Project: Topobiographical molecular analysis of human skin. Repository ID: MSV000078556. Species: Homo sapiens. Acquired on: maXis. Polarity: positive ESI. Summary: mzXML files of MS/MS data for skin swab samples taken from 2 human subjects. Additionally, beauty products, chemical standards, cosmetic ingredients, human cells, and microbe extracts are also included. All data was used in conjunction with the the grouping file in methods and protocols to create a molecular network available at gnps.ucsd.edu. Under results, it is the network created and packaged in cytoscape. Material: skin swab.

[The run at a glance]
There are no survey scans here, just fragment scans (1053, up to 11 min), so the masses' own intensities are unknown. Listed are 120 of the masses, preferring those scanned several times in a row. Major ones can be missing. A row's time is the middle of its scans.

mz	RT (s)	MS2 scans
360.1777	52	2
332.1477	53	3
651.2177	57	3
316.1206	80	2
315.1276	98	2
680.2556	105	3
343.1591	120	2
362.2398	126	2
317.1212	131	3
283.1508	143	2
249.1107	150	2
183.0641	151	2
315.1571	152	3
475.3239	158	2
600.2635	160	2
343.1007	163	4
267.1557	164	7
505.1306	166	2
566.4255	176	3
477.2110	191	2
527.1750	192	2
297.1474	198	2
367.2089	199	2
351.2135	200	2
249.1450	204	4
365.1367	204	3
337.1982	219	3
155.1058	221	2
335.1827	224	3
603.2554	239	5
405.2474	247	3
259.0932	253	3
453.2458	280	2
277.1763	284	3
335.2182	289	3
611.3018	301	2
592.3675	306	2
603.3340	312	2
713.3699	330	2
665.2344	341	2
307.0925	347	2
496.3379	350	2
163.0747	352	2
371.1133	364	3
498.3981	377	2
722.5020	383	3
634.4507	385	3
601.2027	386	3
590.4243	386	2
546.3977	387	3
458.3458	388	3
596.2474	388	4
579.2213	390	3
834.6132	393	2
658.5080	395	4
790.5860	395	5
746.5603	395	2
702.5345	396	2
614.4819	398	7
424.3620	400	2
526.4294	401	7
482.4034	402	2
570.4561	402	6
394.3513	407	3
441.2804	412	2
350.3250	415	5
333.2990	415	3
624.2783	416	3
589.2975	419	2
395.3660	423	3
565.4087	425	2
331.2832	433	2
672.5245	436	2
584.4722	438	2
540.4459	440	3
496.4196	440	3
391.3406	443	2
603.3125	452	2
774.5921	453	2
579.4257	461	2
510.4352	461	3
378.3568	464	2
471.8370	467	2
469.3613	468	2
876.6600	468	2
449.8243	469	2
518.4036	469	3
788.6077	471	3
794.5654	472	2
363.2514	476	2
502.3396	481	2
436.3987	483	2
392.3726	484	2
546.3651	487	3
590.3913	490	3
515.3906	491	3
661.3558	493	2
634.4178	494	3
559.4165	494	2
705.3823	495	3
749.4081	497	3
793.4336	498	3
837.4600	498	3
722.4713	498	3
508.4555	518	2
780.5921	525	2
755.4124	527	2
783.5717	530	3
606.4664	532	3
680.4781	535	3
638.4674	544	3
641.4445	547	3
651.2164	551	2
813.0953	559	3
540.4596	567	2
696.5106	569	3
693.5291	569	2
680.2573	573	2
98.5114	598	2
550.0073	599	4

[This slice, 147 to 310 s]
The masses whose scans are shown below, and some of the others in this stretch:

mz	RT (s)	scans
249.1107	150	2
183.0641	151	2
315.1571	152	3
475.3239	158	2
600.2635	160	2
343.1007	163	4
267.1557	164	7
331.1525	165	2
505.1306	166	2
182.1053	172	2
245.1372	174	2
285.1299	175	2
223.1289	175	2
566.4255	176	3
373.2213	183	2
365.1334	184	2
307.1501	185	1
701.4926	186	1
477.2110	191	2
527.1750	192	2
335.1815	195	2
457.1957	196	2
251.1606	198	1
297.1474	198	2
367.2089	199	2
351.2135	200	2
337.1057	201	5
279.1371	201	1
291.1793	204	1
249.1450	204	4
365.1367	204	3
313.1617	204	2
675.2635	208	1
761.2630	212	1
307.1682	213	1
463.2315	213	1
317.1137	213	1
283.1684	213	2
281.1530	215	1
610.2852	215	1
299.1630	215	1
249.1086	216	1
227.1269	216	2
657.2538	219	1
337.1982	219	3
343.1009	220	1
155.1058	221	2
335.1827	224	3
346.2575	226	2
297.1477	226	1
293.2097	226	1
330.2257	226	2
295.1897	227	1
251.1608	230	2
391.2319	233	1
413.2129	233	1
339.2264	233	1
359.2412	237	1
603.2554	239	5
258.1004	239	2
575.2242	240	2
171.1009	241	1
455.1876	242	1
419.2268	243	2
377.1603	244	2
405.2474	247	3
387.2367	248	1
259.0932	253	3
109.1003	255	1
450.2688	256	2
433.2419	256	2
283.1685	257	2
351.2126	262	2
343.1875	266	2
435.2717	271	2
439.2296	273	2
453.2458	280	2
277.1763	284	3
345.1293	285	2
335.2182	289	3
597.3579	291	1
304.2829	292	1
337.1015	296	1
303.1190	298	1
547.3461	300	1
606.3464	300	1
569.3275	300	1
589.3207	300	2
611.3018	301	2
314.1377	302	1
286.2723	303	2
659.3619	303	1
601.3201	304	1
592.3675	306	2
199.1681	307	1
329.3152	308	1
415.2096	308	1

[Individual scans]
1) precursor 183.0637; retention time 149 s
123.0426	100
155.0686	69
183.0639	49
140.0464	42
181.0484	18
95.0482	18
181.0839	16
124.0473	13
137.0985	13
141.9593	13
Ion formula C9H11O4+; adduct and structure open. Estimated probability 0.95.
Annotated peaks: 95.0482 = C6H7O+; 123.0426 = C7H7O2+; 155.0686 = C8H11O3+; 183.0639 = C9H11O4+ precursor
Chance of each structure for C9H10O4 [M+H]+: Syringaldehyde, COc1cc(C=O)cc(OC)c1O, p=0.25; 2-hydroxy-4,6-dimethoxybenzaldehyde, COc1cc(O)c(C=O)c(OC)c1, p=0.05; something else, p=0.70

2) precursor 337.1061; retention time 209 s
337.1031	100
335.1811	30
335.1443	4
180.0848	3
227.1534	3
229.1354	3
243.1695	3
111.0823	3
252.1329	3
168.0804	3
Ion formula probably C20H17O5+. May be an in-source fragment.

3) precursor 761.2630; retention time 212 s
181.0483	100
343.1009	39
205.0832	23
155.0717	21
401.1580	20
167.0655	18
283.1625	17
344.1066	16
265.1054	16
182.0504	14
Likely formula C37H44O17 ([M+H]+, ion C37H45O17+). A better scan would help confirm this. Estimated probability 0.87.
Annotated peaks: 181.0483 = C9H9O4+; 205.0832 = C12H13O3+; 265.1054 = C14H17O5+; 343.1009 = C15H19O9+; 401.1580 = C22H25O7+
Chance of each structure for C37H44O17 [M+H]+: COc1cc(C(=O)OCC2OC(Oc3c(OC)cc(C4OCC5C(c6cc(OC)c(O)c(OC)c6)OCC45)cc3OC)C(O)C(O)C2O)cc(OC)c1O (in silico), p=0.17; something else, p=0.83

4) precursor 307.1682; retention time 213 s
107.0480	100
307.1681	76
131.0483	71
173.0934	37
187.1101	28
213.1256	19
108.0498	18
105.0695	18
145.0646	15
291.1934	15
Ion formula probably C21H23O2+. A better scan would help confirm this. Estimated probability 0.90.
Annotated peaks: 105.0695 = C8H9+; 107.0480 = C7H7O+; 131.0483 = C9H7O+; 145.0646 = C10H9O+; 173.0934 = C12H13O+; 187.1101 = C13H15O+; 213.1256 = C15H17O+

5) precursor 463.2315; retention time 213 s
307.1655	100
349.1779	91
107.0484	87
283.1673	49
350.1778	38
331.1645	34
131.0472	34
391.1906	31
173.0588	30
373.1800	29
Likely formula C25H34O8 ([M+H]+, ion C25H35O8+). Estimated probability 0.95.
Annotated peaks: 107.0484 = C7H7O+; 131.0472 = C9H7O+; 173.0588 = C11H9O2+; 283.1673 = C19H23O2+; 331.1645 = C23H23O2+; 349.1779 = C23H25O3+; 391.1906 = C25H27O4+
Chance of each structure for C25H34O8 [M+H]+: OCC1OC(OC(CCCCc2ccc(O)cc2)CCc2ccc(O)cc2)C(O)C(O)C1O, p=0.10; something else, p=0.90

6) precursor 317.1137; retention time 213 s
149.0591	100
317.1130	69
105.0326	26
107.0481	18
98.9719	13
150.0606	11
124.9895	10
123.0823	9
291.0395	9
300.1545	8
Likely formula C19H18O3 ([M+Na]+, ion C19H18NaO3+). This ion alone may not settle the call. Estimated probability 0.72.
Annotated peaks: 105.0326 = C7H5O+; 107.0481 = C7H7O+; 149.0591 = C9H9O2+

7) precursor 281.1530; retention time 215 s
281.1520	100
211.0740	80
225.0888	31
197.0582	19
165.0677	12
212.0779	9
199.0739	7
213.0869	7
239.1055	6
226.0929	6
Likely formula C19H20O2 ([M+H]+, ion C19H21O2+). Estimated probability 0.77.
Annotated peaks: 165.0677 = C13H9+; 197.0582 = C13H9O2+; 199.0739 = C13H11O2+; 211.0740 = C14H11O2+; 225.0888 = C15H13O2+; 239.1055 = C16H15O2+; 281.1520 = C19H21O2+ precursor
Chance of each structure for C19H20O2 [M+H]+: Oc1ccc2cc1-c1cc(ccc1O)CCCC=CCC2 (in silico), p=0.07; Oc1ccc2cc1Oc1ccc(cc1)CCCC=CCC2, p=0.04; something else, p=0.89

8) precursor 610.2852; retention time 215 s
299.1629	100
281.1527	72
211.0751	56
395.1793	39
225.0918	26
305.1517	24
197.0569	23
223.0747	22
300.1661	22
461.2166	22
Ion formula probably C30H44NO12+. Estimated probability 0.75.
Annotated peaks: 197.0569 = C13H9O2+; 211.0751 = C14H11O2+; 223.0747 = C15H11O2+; 225.0918 = C15H13O2+; 281.1527 = C19H21O2+; 299.1629 = C19H23O3+; 305.1517 = C21H21O2+; 461.2166 = C25H33O8+

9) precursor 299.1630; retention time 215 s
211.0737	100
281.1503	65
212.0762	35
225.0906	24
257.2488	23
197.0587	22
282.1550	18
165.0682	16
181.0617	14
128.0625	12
Likely formula C19H22O3 ([M+H]+, ion C19H23O3+). Estimated probability 0.90.
Annotated peaks: 165.0682 = C13H9+; 181.0617 = C13H9O+; 197.0587 = C13H9O2+; 211.0737 = C14H11O2+; 225.0906 = C15H13O2+; 281.1503 = C19H21O2+
Chance of each structure for C19H22O3 [M+H]+: Acerogenin B, Oc1ccc2cc1Oc1ccc(cc1)CCCCC(O)CC2, p=0.10; Oc1ccc2cc1-c1cc(ccc1O)CCC(O)CCCC2, p=0.07; acerogenin A, Oc1ccc2cc1Oc1ccc(cc1)CCC(O)CCCC2, p=0.06; something else, p=0.77

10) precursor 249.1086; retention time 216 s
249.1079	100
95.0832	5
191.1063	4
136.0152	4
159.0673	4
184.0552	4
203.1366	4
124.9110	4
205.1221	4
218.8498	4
Ion formula C12H18NaO4+; adduct and structure open. This ion alone may not settle the call.

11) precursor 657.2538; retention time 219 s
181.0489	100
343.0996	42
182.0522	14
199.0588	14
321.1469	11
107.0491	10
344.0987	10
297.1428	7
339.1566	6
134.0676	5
Ion formula probably C34H41O13+. A better scan would help confirm this. Estimated probability 0.60.
Annotated peaks: 107.0491 = C7H7O+; 181.0489 = C9H9O4+; 199.0588 = C9H11O5+; 321.1469 = C21H21O3+; 339.1566 = C21H23O4+; 343.0996 = C15H19O9+

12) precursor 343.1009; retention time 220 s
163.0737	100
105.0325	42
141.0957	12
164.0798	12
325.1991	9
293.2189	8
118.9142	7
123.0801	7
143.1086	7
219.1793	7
Ion formula probably C15H19O9+. This spectrum alone may not be enough to confirm it. Estimated probability 0.60.
Annotated peaks: 105.0325 = C7H5O+; 123.0801 = C8H11O+; 163.0737 = C10H11O2+
Chance of each structure for C15H20O10 [M+H-H2O]+: COc1cc(C(=O)OCC2OC(O)C(O)C(O)C2O)cc(OC)c1O, p=0.23; Benzoic acid + 1O, 2MeO, O-Hex, COc1cc(C(=O)OC2OC(CO)C(O)C(O)C2O)cc(OC)c1O, p=0.04; something else, p=0.73

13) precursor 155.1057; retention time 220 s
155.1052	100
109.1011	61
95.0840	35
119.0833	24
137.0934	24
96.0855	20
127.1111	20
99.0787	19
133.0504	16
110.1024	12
Ion formula probably C9H15O2+. Estimated probability 0.87.
Annotated peaks: 95.0840 = C7H11+; 99.0787 = C6H11O+; 109.1011 = C8H13+; 119.0833 = C9H11+; 127.1111 = C8H15O+; 137.0934 = C9H13O+; 155.1052 = C9H15O2+ precursor
Chance of each structure for C9H14O2 [M+H]+: 5-pentyl-3H-furan-2-one, CCCCCC1=CCC(=O)O1, p=0.07; Octahydrocoumarin, trans-(-)-, O=C1CCC2CCCCC2O1, p=0.05; CC1(C)CCC2OC(=O)CC21, p=0.03; (2-Hydroxymethyl-cyclohexyl)-acetic acid lactone, O=C1CC2CCCCC2CO1, p=0.03; something else, p=0.82

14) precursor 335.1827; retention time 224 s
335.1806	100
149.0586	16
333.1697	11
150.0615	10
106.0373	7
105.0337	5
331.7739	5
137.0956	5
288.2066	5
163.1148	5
Ion formula probably C17H28NaO5+. This ion alone may not settle the call.

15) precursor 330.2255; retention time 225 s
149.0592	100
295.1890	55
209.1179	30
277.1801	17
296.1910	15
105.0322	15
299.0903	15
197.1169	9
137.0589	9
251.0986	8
Ion formula probably C17H32NO5+. A better scan would help confirm this. Estimated probability 0.74.
Annotated peaks: 105.0322 = C7H5O+; 137.0589 = C8H9O2+; 149.0592 = C9H9O2+; 197.1169 = C11H17O3+; 277.1801 = C17H25O3+; 295.1890 = C17H27O4+

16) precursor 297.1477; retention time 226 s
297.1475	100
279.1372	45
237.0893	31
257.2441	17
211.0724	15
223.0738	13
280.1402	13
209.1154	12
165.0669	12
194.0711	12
Ion formula probably C19H21O3+. Estimated probability 0.60.
Annotated peaks: 209.1154 = C12H17O3+; 211.0724 = C14H11O2+; 223.0738 = C15H11O2+; 237.0893 = C16H13O2+; 279.1372 = C19H19O2+; 297.1475 = C19H21O3+ precursor

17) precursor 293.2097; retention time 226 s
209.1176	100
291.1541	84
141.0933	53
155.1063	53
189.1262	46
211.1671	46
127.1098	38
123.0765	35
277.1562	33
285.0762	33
Ion formula probably C18H29O3+. A better scan would help confirm this.

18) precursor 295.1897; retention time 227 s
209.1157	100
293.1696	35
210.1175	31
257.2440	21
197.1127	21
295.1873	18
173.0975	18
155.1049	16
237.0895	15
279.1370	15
Ion formula probably C17H27O4+. A better scan would help confirm this.

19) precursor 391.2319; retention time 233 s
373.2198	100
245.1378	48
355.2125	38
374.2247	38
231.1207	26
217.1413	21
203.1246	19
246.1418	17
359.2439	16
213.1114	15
Ion formula probably C19H35O8+.
Annotated peaks: 203.1246 = C10H19O4+; 213.1114 = C11H17O4+; 217.1413 = C11H21O4+; 231.1207 = C11H19O5+; 245.1378 = C12H21O5+; 355.2125 = C19H31O6+; 373.2198 = C19H33O7+

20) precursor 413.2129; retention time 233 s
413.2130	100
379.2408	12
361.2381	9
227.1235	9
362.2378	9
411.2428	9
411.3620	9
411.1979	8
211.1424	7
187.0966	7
Ion formula C19H34NaO8+; adduct and structure open. This ion alone may not settle the call.

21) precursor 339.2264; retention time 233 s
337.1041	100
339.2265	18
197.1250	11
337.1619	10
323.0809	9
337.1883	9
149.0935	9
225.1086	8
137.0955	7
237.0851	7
Ion formula probably C16H32N2NaO4+. This ion alone may not settle the call. Much of the strong signal is not assigned to this ion.

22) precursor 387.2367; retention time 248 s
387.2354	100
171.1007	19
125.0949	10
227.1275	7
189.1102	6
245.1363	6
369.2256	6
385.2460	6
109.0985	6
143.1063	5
Ion formula C20H35O7+; adduct and structure open. This ion alone may not settle the call. Estimated probability 0.96.
Annotated peaks: 125.0949 = C8H13O+; 143.1063 = C8H15O2+; 171.1007 = C9H15O3+; 189.1102 = C9H17O4+; 227.1275 = C12H19O4+; 245.1363 = C12H21O5+; 369.2256 = C20H33O6+; 387.2354 = C20H35O7+ precursor

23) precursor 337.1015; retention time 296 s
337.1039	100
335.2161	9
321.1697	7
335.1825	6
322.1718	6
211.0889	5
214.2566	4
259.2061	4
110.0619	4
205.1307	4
Ion formula probably C18H18NaO5+. This ion alone may not settle the call.

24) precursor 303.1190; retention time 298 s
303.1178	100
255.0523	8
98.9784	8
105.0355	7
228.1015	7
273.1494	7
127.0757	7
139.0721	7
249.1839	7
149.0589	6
Ion formula probably C15H20NaO5+. This ion alone may not settle the call.

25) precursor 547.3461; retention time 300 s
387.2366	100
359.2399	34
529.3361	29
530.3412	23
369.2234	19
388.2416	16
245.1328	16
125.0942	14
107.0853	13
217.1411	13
Ion formula probably C28H51O10+.
Annotated peaks: 107.0853 = C8H11+; 125.0942 = C8H13O+; 217.1411 = C11H21O4+; 245.1328 = C19H17+; 359.2399 = C19H35O6+; 369.2234 = C20H33O6+; 387.2366 = C20H35O7+; 529.3361 = C28H49O9+

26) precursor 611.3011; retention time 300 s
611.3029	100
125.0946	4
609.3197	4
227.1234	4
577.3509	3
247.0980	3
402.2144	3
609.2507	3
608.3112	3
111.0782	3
Ion formula probably C29H48NaO12+. This ion alone may not settle the call.

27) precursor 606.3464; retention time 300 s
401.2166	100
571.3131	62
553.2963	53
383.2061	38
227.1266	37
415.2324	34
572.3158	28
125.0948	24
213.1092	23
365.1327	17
Ion formula probably C29H52NO12+.
Annotated peaks: 125.0948 = C8H13O+; 213.1092 = C11H17O4+; 227.1266 = C12H19O4+; 383.2061 = C20H31O7+; 401.2166 = C20H33O8+; 415.2324 = C21H35O8+; 553.2963 = C29H45O10+; 571.3131 = C29H47O11+

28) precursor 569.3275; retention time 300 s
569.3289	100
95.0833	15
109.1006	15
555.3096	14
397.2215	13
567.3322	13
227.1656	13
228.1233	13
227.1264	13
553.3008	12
Ion formula probably C28H50NaO10+.
Annotated peaks: 109.1006 = C8H13+; 553.3008 = C27H46NaO10+; 555.3096 = C27H48NaO10+; 569.3289 = C28H50NaO10+ precursor

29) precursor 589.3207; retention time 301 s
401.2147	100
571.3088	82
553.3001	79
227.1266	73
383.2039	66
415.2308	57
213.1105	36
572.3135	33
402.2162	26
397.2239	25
Ion formula probably C29H49O12+.
Annotated peaks: 213.1105 = C11H17O4+; 227.1266 = C12H19O4+; 383.2039 = C20H31O7+; 397.2239 = C21H33O7+; 401.2147 = C20H33O8+; 415.2308 = C21H35O8+; 553.3001 = C29H45O10+; 571.3088 = C29H47O11+

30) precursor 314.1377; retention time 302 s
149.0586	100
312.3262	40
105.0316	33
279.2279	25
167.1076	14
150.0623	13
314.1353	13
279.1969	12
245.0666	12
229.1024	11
Ion formula probably C18H20NO4+. A better scan would help confirm this. Estimated probability 0.82.
Annotated peaks: 105.0316 = C7H5O+; 149.0586 = C9H9O2+; 167.1076 = C10H15O2+; 314.1353 = C18H20NO4+ precursor

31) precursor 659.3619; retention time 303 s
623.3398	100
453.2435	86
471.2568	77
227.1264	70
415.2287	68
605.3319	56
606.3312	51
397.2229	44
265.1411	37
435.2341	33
Ion formula probably C33H55O13+. Estimated probability 0.72.
Annotated peaks: 227.1264 = C12H19O4+; 265.1411 = C15H21O4+; 397.2229 = C21H33O7+; 415.2287 = C21H35O8+; 435.2341 = C24H35O7+; 453.2435 = C24H37O8+; 471.2568 = C24H39O9+; 605.3319 = C33H49O10+; 623.3398 = C33H51O11+

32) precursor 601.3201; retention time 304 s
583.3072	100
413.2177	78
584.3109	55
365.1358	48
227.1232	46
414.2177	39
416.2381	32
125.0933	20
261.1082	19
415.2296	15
Ion formula probably C30H49O12+. Estimated probability 0.53.
Annotated peaks: 261.1082 = C15H17O4+; 413.2177 = C21H33O8+; 415.2296 = C21H35O8+; 583.3072 = C30H47O11+

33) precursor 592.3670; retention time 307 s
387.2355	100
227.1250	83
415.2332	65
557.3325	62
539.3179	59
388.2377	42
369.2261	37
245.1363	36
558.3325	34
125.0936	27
Ion formula C29H54NO11+; adduct and structure open. A better scan would help confirm this. Estimated probability 0.94.
Annotated peaks: 125.0936 = C8H13O+; 227.1250 = C12H19O4+; 245.1363 = C12H21O5+; 369.2261 = C20H33O6+; 387.2355 = C20H35O7+; 415.2332 = C21H35O8+; 539.3179 = C29H47O9+; 557.3325 = C29H49O10+

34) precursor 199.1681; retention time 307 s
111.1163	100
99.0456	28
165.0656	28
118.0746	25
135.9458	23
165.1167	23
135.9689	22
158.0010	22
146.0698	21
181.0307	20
Ion formula probably C12H23O2+. A better scan would help confirm this.

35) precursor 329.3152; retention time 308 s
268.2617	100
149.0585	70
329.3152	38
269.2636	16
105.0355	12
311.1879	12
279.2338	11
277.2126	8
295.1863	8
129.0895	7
Ion formula probably C19H41N2O2+. A better scan would help confirm this.

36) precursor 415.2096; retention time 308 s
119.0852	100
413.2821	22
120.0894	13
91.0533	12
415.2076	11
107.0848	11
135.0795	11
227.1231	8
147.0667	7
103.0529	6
Ion formula probably C24H31O6+. Estimated probability 0.58.
Annotated peaks: 91.0533 = C7H7+; 103.0529 = C8H7+; 107.0848 = C8H11+; 119.0852 = C9H11+; 135.0795 = C9H11O+; 415.2076 = C24H31O6+ precursor
Chance of each structure: COCC(Cc1ccc(OC)c(OC)c1)C(COC)Cc1cc(OC)c2c(c1)OCO2 as [M+H-H2O]+, p=0.14; CCc1ccc(C2OC3COC(c4ccc(CC)cc4)OC3C(C(O)CO)O2)cc1 as [M+H]+, p=0.05; something else, p=0.81

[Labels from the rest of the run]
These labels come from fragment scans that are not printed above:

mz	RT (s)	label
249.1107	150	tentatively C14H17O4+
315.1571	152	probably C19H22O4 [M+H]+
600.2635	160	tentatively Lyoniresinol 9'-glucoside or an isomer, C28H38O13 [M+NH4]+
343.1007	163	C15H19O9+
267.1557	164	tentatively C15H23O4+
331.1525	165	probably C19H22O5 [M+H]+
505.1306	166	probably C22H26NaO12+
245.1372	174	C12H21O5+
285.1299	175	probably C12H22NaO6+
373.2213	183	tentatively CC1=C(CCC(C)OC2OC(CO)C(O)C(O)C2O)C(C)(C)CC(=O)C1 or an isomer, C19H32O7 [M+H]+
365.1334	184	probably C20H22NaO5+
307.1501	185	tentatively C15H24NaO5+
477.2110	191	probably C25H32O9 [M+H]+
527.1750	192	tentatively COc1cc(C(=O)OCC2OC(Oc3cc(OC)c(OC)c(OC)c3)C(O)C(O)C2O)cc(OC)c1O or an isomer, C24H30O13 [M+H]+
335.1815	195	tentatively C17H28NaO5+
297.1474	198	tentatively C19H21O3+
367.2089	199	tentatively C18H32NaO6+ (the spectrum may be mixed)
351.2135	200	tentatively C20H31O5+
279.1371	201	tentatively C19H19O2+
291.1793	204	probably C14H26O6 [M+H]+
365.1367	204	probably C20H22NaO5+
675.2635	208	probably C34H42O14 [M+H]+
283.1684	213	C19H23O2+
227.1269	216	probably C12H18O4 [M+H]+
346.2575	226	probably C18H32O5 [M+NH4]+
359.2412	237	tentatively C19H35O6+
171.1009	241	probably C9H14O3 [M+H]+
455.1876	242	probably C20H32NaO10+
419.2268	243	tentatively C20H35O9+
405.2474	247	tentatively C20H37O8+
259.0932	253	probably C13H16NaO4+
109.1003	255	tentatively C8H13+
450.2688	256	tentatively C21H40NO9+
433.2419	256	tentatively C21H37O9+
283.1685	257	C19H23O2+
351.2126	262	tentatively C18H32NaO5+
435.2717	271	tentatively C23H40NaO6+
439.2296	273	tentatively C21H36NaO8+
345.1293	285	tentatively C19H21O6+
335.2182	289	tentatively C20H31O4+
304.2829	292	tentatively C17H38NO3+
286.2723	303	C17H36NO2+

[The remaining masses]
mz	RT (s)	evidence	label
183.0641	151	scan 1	C9H11O4+
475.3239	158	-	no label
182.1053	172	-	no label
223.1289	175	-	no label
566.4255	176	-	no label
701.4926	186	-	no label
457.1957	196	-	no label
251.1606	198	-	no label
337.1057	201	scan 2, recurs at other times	tentatively C20H17O5+ (perhaps background, or a peak's tail)
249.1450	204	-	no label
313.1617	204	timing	probably [M+Na]+ of the molecule that gives 291.1793 (C14H26O6)
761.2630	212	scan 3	probably C37H44O17 [M+H]+
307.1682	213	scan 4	tentatively C21H23O2+
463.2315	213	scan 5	probably C25H34O8 [M+H]+
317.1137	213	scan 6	probably C19H18O3 [M+Na]+
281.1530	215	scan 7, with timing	probably [M+H-H2O]+ of the molecule that gives 299.1630 (C19H22O3)
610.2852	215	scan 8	tentatively C30H44NO12+
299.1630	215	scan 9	probably C19H22O3 [M+H]+
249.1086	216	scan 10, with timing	probably [M+Na]+ of the molecule that gives 227.1269 (C12H18O4)
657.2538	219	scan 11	tentatively C34H41O13+
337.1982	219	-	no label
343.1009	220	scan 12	tentatively C15H19O9+
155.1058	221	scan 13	tentatively C9H15O2+
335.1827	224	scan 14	tentatively C17H28NaO5+
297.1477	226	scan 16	tentatively C19H21O3+
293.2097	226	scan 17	tentatively C18H29O3+
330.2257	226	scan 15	tentatively C17H32NO5+
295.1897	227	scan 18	tentatively C17H27O4+
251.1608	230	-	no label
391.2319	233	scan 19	tentatively C19H35O8+
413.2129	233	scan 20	probably C19H34NaO8+
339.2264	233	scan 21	tentatively C16H32N2NaO4+ (the spectrum may be mixed)
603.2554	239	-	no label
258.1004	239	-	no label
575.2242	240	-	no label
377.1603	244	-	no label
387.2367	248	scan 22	probably C20H35O7+
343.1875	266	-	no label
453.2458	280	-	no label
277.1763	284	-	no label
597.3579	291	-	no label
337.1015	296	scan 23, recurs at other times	tentatively C18H18NaO5+ (perhaps background, or a peak's tail)
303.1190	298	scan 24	tentatively C15H20NaO5+
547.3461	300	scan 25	tentatively C28H51O10+
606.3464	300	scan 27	tentatively C29H52NO12+
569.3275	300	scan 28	tentatively C28H50NaO10+
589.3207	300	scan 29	tentatively C29H49O12+
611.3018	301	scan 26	tentatively C29H48NaO12+
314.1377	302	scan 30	tentatively C18H20NO4+
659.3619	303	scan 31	tentatively C33H55O13+
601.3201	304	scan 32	tentatively C30H49O12+
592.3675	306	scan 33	probably C29H54NO11+
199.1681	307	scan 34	tentatively C12H23O2+
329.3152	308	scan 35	tentatively C19H41N2O2+
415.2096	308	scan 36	tentatively C24H31O6+

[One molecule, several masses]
- At 204 s, 2 masses probably come from one molecule, C14H26O6: 291.1793 [M+H]+ and 313.1617 [M+Na]+.
- At 215 s, 2 masses probably come from one molecule, C19H22O3: 299.1630 [M+H]+ and 281.1530 [M+H-H2O]+.
- At 216 s, 2 masses probably come from one molecule, C12H18O4: 227.1269 [M+H]+ and 249.1086 [M+Na]+.